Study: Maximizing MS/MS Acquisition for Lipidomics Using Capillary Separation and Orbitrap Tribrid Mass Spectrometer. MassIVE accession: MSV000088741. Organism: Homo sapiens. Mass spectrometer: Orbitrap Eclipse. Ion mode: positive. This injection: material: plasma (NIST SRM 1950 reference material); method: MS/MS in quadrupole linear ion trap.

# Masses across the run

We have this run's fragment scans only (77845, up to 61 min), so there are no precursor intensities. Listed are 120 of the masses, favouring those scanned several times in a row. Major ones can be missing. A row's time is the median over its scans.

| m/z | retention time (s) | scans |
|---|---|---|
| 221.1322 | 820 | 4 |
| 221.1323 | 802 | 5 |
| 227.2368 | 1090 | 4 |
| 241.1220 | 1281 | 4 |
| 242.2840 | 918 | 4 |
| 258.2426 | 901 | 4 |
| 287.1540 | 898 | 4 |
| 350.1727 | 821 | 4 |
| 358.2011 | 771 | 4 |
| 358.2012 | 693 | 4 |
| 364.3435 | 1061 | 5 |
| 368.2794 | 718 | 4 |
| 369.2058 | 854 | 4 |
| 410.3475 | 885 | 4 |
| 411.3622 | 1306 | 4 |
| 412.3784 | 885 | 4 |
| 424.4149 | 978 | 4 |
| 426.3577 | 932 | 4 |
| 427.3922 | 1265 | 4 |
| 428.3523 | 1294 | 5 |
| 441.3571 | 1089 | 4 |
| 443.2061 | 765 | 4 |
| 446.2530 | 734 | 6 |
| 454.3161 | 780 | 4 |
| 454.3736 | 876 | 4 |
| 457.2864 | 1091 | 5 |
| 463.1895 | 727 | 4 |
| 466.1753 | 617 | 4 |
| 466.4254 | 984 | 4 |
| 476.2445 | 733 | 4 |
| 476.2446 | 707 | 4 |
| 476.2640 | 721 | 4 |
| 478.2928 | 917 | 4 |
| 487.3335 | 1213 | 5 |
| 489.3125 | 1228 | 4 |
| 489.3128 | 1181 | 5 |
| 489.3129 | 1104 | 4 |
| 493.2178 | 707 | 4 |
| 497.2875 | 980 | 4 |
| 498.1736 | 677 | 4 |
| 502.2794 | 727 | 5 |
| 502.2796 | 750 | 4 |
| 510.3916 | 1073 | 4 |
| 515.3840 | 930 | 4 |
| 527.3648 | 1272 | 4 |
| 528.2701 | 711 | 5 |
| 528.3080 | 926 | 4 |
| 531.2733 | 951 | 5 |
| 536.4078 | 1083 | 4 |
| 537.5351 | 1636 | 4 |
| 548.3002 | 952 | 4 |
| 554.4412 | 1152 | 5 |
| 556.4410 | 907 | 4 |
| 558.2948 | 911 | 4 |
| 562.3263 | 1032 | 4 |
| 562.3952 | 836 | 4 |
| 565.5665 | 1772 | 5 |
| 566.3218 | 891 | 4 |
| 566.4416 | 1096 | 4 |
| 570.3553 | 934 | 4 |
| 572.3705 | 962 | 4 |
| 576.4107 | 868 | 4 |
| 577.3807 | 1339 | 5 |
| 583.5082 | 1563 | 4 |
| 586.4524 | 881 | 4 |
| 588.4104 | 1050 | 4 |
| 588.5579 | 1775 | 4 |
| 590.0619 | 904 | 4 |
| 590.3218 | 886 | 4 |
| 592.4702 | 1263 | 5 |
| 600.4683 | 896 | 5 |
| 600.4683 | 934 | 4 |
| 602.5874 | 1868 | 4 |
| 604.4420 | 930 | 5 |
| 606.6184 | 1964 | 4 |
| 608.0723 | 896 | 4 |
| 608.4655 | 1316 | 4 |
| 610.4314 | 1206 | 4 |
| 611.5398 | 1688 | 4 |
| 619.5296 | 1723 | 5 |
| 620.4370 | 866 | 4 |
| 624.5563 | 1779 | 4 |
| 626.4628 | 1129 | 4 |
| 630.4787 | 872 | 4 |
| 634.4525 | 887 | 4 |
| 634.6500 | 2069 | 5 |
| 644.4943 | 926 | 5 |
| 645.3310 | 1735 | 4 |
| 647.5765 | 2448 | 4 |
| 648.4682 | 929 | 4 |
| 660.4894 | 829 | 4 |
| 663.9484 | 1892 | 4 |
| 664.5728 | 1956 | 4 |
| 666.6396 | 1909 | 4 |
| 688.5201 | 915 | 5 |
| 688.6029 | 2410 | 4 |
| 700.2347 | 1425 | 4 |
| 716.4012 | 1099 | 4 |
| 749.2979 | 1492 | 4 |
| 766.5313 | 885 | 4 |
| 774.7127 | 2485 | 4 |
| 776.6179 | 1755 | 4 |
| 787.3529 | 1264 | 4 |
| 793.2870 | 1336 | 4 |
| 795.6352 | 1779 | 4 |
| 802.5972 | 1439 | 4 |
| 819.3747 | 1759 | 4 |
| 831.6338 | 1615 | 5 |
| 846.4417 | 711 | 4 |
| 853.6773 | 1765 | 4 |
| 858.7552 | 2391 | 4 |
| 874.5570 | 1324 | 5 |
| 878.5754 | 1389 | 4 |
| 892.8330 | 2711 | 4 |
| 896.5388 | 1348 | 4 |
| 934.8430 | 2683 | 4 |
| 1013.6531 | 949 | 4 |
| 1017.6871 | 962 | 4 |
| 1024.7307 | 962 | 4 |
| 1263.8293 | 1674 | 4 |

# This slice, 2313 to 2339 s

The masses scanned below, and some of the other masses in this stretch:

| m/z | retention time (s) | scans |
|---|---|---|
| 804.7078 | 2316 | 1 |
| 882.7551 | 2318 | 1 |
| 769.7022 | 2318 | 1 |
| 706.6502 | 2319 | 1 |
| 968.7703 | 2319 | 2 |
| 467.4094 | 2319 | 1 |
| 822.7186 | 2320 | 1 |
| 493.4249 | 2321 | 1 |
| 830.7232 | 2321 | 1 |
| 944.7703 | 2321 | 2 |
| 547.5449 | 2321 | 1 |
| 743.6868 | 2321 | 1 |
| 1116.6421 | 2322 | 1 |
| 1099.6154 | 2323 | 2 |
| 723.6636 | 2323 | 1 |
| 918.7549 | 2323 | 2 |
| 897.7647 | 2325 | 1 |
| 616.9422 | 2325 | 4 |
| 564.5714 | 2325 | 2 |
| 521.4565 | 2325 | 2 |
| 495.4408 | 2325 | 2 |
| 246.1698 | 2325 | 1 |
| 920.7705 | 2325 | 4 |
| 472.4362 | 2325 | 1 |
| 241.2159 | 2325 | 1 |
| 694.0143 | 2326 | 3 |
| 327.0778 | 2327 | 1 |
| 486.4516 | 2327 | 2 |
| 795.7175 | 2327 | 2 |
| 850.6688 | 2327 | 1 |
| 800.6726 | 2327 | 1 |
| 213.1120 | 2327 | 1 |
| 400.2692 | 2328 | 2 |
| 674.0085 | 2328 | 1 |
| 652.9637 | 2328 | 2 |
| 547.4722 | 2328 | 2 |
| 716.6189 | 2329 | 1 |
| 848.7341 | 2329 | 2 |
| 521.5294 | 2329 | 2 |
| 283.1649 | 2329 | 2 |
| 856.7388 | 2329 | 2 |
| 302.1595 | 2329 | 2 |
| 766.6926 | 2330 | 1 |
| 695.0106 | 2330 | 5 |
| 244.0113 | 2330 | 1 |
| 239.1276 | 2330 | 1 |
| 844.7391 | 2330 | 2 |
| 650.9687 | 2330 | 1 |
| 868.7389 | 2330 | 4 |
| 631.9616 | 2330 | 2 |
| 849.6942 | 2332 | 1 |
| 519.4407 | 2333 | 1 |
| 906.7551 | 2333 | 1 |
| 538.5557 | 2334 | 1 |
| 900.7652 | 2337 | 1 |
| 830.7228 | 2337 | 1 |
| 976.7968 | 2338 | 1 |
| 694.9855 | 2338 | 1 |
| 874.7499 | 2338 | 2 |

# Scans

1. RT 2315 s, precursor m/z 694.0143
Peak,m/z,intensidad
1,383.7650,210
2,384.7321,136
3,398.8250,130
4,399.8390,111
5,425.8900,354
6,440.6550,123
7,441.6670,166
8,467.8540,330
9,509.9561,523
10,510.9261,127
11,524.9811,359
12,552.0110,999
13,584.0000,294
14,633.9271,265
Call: Reads as inorganic or metal-containing ion.

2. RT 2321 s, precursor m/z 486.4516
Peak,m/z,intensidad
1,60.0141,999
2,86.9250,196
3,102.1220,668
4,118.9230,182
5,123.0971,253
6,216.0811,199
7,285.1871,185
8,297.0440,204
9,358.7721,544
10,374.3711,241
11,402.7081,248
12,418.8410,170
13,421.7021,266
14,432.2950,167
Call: Ion formula probably C29H60NO4+. Some main peaks are unassigned, so the spectrum may be mixed.

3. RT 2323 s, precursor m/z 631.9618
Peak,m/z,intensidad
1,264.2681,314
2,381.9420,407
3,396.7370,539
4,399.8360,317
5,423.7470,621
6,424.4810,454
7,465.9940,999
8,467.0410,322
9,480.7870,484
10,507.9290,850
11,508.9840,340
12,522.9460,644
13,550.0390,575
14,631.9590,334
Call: Reads as inorganic or metal-containing ion.

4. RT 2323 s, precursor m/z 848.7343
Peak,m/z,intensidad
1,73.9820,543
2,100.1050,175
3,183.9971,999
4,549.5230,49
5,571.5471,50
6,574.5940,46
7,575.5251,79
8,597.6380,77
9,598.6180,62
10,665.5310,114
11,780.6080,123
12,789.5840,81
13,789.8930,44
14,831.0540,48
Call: Ion formula probably C52H98NO7+. Another ion of the same compound would help confirm this. Some main peaks are unassigned, so the spectrum may be mixed.

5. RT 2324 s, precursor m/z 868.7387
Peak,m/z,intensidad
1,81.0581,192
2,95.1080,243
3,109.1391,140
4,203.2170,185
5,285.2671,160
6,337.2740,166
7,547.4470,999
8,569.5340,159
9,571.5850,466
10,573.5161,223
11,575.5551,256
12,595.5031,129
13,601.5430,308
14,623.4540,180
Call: Composition C55H98NO6+; not identified further. Some main peaks are unassigned, so the spectrum may be mixed.

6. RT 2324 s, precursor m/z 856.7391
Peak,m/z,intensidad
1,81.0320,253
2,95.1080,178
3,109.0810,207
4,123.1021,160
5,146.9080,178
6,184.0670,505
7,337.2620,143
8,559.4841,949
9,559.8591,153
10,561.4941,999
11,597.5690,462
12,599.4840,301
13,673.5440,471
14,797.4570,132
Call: Ion formula probably C54H98NO6+.

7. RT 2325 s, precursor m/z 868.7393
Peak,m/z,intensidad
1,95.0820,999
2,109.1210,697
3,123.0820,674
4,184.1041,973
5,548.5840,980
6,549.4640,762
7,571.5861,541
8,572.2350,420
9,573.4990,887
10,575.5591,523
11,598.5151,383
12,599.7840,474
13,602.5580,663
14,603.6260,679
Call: Ion formula probably C55H98NO6+. Some main peaks are unassigned, so the spectrum may be mixed.

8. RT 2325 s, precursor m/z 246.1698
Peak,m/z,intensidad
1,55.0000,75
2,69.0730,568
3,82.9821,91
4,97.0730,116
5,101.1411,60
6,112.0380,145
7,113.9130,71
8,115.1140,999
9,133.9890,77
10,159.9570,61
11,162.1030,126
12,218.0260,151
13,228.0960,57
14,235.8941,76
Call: Ion formula probably C12H24NO4+. Some main peaks are unassigned, so the spectrum may be mixed.

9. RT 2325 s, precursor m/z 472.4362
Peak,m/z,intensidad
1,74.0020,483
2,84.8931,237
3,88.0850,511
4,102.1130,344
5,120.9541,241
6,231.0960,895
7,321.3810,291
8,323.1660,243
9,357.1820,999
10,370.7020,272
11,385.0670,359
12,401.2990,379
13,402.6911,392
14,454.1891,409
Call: Ion formula probably C28H58NO4+. Some main peaks are unassigned, so the spectrum may be mixed.

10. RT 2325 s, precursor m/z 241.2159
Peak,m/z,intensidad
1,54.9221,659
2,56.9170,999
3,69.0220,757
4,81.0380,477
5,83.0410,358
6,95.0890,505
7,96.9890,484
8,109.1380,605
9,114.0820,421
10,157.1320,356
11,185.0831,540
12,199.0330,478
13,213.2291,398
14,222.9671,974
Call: No annotation.

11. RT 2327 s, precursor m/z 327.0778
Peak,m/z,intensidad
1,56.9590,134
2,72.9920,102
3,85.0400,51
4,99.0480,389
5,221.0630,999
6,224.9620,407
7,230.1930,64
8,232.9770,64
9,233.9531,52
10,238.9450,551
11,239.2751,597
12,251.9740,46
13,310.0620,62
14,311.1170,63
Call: Unassigned.

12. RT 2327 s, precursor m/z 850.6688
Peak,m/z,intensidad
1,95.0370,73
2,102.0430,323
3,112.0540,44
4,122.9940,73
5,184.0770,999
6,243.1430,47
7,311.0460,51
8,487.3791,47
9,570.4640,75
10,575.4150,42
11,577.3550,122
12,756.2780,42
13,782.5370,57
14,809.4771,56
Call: Ion formula probably C50H93NO7P+.

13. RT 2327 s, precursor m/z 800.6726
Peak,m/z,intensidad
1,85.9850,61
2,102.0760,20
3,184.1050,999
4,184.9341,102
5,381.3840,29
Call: Ion formula probably C46H92N2O6P+. What was isolated is the M+1 isotope of that ion.

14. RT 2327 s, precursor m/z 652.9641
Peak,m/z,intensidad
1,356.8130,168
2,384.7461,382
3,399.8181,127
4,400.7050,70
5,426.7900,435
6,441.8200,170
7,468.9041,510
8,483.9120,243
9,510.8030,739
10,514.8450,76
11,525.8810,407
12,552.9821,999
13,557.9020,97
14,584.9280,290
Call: Reads as inorganic or metal-containing ion.

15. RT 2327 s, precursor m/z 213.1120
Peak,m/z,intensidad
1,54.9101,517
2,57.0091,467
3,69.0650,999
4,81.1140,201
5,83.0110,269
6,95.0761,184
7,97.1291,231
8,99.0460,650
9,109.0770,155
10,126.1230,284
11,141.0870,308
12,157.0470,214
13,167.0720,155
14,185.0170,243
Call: No annotation.

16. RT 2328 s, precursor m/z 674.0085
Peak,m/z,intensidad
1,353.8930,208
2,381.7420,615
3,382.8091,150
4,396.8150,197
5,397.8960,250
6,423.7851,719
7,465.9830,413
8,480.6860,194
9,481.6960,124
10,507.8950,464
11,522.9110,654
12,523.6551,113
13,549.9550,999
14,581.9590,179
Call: Reads as inorganic or metal-containing ion.

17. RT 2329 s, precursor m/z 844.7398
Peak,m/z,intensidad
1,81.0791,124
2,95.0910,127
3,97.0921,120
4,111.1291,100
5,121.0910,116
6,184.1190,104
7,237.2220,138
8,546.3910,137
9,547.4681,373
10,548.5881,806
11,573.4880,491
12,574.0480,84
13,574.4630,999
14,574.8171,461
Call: Level 3: TG 50:4 | C53H94O6 | [M+NH4]+. Only the total of carbons and double bonds is known.
Peak assignments: m/z 546.3910 C33H54O6+•; m/z 573.4880 C37H65O4+

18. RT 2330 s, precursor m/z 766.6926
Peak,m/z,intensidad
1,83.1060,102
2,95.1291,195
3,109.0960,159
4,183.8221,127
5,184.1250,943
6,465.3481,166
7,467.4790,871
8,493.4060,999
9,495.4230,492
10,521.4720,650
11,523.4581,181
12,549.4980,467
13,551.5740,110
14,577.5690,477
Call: Ion formula probably C47H92NO6+.

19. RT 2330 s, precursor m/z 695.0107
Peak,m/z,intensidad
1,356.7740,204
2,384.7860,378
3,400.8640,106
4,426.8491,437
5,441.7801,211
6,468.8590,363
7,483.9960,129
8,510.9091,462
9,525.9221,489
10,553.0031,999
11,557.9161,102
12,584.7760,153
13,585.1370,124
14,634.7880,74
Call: Reads as inorganic or metal-containing ion.

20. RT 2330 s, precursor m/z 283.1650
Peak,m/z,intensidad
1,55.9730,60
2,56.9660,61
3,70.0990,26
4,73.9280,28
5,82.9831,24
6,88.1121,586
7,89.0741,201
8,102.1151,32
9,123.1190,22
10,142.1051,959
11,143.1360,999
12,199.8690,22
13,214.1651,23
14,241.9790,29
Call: Ion formula probably C14H23N2O4+. This scan alone may not settle the call. Some main peaks are unassigned, so the spectrum may be mixed.

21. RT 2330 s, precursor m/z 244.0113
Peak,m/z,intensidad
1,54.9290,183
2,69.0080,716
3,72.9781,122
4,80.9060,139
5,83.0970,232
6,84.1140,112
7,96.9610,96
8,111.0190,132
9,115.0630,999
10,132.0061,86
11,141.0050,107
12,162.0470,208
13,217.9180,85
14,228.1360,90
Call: No annotation.

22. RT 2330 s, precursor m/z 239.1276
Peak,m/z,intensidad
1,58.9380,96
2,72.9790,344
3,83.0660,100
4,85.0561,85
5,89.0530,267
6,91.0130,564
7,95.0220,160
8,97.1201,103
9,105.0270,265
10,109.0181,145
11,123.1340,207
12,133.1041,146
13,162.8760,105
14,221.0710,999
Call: Ion formula probably C13H19O4+. Another ion of the same compound would help confirm this. Some main peaks are unassigned, so the spectrum may be mixed.

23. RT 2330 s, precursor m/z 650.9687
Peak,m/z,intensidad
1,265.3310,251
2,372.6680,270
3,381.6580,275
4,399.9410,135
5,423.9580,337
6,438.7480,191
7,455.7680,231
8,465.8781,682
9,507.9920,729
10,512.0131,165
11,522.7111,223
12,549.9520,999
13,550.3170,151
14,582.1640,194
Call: Reads as inorganic or metal-containing ion.

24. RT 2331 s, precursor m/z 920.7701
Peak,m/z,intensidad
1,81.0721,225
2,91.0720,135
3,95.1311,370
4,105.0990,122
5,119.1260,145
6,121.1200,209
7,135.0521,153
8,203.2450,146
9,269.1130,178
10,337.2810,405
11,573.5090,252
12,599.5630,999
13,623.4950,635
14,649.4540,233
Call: Composition C59H102NO6+; not identified further. Some main peaks are unassigned, so the spectrum may be mixed.

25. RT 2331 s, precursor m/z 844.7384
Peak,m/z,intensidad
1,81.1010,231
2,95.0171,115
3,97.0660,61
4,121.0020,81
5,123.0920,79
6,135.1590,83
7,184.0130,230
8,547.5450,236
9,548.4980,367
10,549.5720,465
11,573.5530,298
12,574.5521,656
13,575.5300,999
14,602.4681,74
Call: Ion formula probably C53H98NO6+.

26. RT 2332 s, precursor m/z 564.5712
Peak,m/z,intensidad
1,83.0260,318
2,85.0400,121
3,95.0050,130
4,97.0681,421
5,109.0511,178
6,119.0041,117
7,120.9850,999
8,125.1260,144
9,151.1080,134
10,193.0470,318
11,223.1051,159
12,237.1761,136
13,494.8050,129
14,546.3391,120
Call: Unknown.

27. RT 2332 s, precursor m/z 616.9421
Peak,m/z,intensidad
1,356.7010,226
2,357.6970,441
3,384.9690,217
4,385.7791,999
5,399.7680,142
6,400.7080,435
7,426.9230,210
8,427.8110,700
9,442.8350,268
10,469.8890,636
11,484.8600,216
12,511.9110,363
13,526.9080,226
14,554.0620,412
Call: Reads as inorganic or metal-containing ion.

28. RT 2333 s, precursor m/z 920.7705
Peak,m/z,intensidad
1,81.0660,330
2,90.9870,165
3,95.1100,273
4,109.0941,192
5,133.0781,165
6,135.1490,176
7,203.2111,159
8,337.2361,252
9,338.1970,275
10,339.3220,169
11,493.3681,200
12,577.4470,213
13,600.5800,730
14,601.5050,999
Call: Composition C59H102NO6+; not identified further.

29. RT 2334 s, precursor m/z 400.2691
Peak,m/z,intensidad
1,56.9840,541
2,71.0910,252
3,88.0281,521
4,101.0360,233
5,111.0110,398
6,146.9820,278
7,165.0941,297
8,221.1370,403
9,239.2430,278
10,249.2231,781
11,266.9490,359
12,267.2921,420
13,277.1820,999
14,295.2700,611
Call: Ion formula probably C21H38NO6+. Some main peaks are unassigned, so the spectrum may be mixed.

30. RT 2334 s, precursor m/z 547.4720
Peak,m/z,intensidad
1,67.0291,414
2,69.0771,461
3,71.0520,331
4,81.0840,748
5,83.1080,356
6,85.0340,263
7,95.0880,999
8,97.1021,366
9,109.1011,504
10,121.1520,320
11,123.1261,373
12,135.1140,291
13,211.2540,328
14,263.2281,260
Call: Ion formula probably C35H63O4+.

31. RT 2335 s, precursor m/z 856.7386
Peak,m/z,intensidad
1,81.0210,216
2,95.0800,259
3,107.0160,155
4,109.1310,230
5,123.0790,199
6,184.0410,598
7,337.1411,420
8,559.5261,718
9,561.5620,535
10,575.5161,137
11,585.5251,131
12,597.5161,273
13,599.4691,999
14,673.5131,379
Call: Ion formula probably C54H98NO6+.

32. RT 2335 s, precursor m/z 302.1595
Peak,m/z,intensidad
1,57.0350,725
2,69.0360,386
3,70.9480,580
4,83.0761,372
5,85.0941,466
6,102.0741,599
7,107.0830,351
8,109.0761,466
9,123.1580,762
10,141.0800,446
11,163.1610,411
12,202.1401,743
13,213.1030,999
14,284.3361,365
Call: Composition C14H24NO6+; not identified further. This scan alone may not settle the call. Some main peaks are unassigned, so the spectrum may be mixed.

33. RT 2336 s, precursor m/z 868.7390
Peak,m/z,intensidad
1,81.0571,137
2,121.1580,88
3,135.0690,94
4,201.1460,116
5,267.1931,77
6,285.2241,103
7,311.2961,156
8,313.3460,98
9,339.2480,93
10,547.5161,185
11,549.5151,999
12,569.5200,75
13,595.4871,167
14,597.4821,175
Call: Ion formula probably C55H98NO6+.

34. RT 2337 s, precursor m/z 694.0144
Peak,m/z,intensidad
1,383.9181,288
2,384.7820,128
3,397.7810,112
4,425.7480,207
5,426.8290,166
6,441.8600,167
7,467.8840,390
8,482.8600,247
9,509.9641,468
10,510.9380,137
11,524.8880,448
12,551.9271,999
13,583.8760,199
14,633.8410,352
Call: Reads as inorganic or metal-containing ion.

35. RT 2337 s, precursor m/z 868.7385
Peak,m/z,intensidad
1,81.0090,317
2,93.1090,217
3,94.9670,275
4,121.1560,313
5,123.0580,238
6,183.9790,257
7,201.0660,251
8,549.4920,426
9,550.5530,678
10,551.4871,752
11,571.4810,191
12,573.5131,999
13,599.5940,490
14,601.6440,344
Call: Composition C55H98NO6+; not identified further.

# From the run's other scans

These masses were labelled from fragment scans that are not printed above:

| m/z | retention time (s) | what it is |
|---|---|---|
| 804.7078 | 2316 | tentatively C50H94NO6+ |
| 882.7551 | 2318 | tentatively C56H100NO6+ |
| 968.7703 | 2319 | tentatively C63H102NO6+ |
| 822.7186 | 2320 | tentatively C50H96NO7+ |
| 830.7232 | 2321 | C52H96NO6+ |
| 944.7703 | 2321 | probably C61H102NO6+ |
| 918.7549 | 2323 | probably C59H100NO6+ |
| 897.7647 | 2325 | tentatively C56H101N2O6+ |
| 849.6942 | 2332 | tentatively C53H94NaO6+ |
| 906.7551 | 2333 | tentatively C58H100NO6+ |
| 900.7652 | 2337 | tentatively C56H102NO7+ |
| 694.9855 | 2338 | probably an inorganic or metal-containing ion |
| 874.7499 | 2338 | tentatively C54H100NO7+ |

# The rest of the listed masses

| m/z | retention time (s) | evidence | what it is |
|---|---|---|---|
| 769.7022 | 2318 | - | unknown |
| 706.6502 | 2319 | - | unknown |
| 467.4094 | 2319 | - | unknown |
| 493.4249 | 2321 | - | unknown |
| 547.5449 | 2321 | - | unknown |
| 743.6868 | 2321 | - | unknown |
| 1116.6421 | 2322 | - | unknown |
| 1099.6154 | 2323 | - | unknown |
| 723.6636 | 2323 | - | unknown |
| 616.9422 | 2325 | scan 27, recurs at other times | probably an inorganic or metal-containing ion (perhaps background, or a peak's tail) |
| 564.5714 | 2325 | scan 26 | unknown |
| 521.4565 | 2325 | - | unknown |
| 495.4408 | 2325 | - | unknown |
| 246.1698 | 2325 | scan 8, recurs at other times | tentatively C12H24NO4+ (the spectrum may be mixed) (perhaps background, or a peak's tail) |
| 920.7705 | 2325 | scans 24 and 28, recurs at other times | probably C59H102NO6+ (the spectrum may be mixed) (perhaps background, or a peak's tail) |
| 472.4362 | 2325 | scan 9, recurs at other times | tentatively C28H58NO4+ (the spectrum may be mixed) (perhaps background, or a peak's tail) |
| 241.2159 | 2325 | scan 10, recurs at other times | unknown (perhaps background, or a peak's tail) |
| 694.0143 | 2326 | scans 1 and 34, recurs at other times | probably an inorganic or metal-containing ion (perhaps background, or a peak's tail) |
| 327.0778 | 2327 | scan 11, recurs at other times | unknown (perhaps background, or a peak's tail) |
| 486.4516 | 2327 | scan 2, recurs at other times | tentatively C29H60NO4+ (the spectrum may be mixed) (perhaps background, or a peak's tail) |
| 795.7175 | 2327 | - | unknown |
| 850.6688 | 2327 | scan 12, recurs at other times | tentatively C50H93NO7P+ (perhaps background, or a peak's tail) |
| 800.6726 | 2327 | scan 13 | perhaps an isotope peak of C46H92N2O6P+ |
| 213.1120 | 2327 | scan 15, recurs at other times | unknown (perhaps background, or a peak's tail) |
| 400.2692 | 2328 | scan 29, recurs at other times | tentatively C21H38NO6+ (the spectrum may be mixed) (perhaps background, or a peak's tail) |
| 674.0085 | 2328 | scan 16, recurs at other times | probably an inorganic or metal-containing ion (perhaps background, or a peak's tail) |
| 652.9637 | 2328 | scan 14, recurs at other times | probably an inorganic or metal-containing ion (perhaps background, or a peak's tail) |
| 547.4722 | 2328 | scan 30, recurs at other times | tentatively C35H63O4+ (perhaps background, or a peak's tail) |
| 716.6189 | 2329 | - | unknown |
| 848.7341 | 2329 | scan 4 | tentatively C52H98NO7+ (the spectrum may be mixed) |
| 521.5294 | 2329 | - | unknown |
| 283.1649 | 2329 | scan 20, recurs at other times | tentatively C14H23N2O4+ (the spectrum may be mixed) (perhaps background, or a peak's tail) |
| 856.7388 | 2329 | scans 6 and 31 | tentatively C54H98NO6+ |
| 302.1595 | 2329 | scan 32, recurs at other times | probably C14H24NO6+ (the spectrum may be mixed) (perhaps background, or a peak's tail) |
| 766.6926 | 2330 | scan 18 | tentatively C47H92NO6+ |
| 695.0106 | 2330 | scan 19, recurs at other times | probably an inorganic or metal-containing ion (perhaps background, or a peak's tail) |
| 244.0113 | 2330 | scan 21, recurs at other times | unknown (perhaps background, or a peak's tail) |
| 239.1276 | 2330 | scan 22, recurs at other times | tentatively C13H19O4+ (the spectrum may be mixed) (perhaps background, or a peak's tail) |
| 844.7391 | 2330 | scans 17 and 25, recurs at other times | TG 50:4, C53H94O6 [M+NH4]+ (perhaps background, or a peak's tail) |
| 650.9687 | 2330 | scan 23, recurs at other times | probably an inorganic or metal-containing ion (perhaps background, or a peak's tail) |
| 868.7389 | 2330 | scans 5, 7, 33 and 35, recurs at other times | probably C55H98NO6+ (the spectrum may be mixed) (perhaps background, or a peak's tail) |
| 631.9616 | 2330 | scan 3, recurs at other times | probably an inorganic or metal-containing ion (perhaps background, or a peak's tail) |
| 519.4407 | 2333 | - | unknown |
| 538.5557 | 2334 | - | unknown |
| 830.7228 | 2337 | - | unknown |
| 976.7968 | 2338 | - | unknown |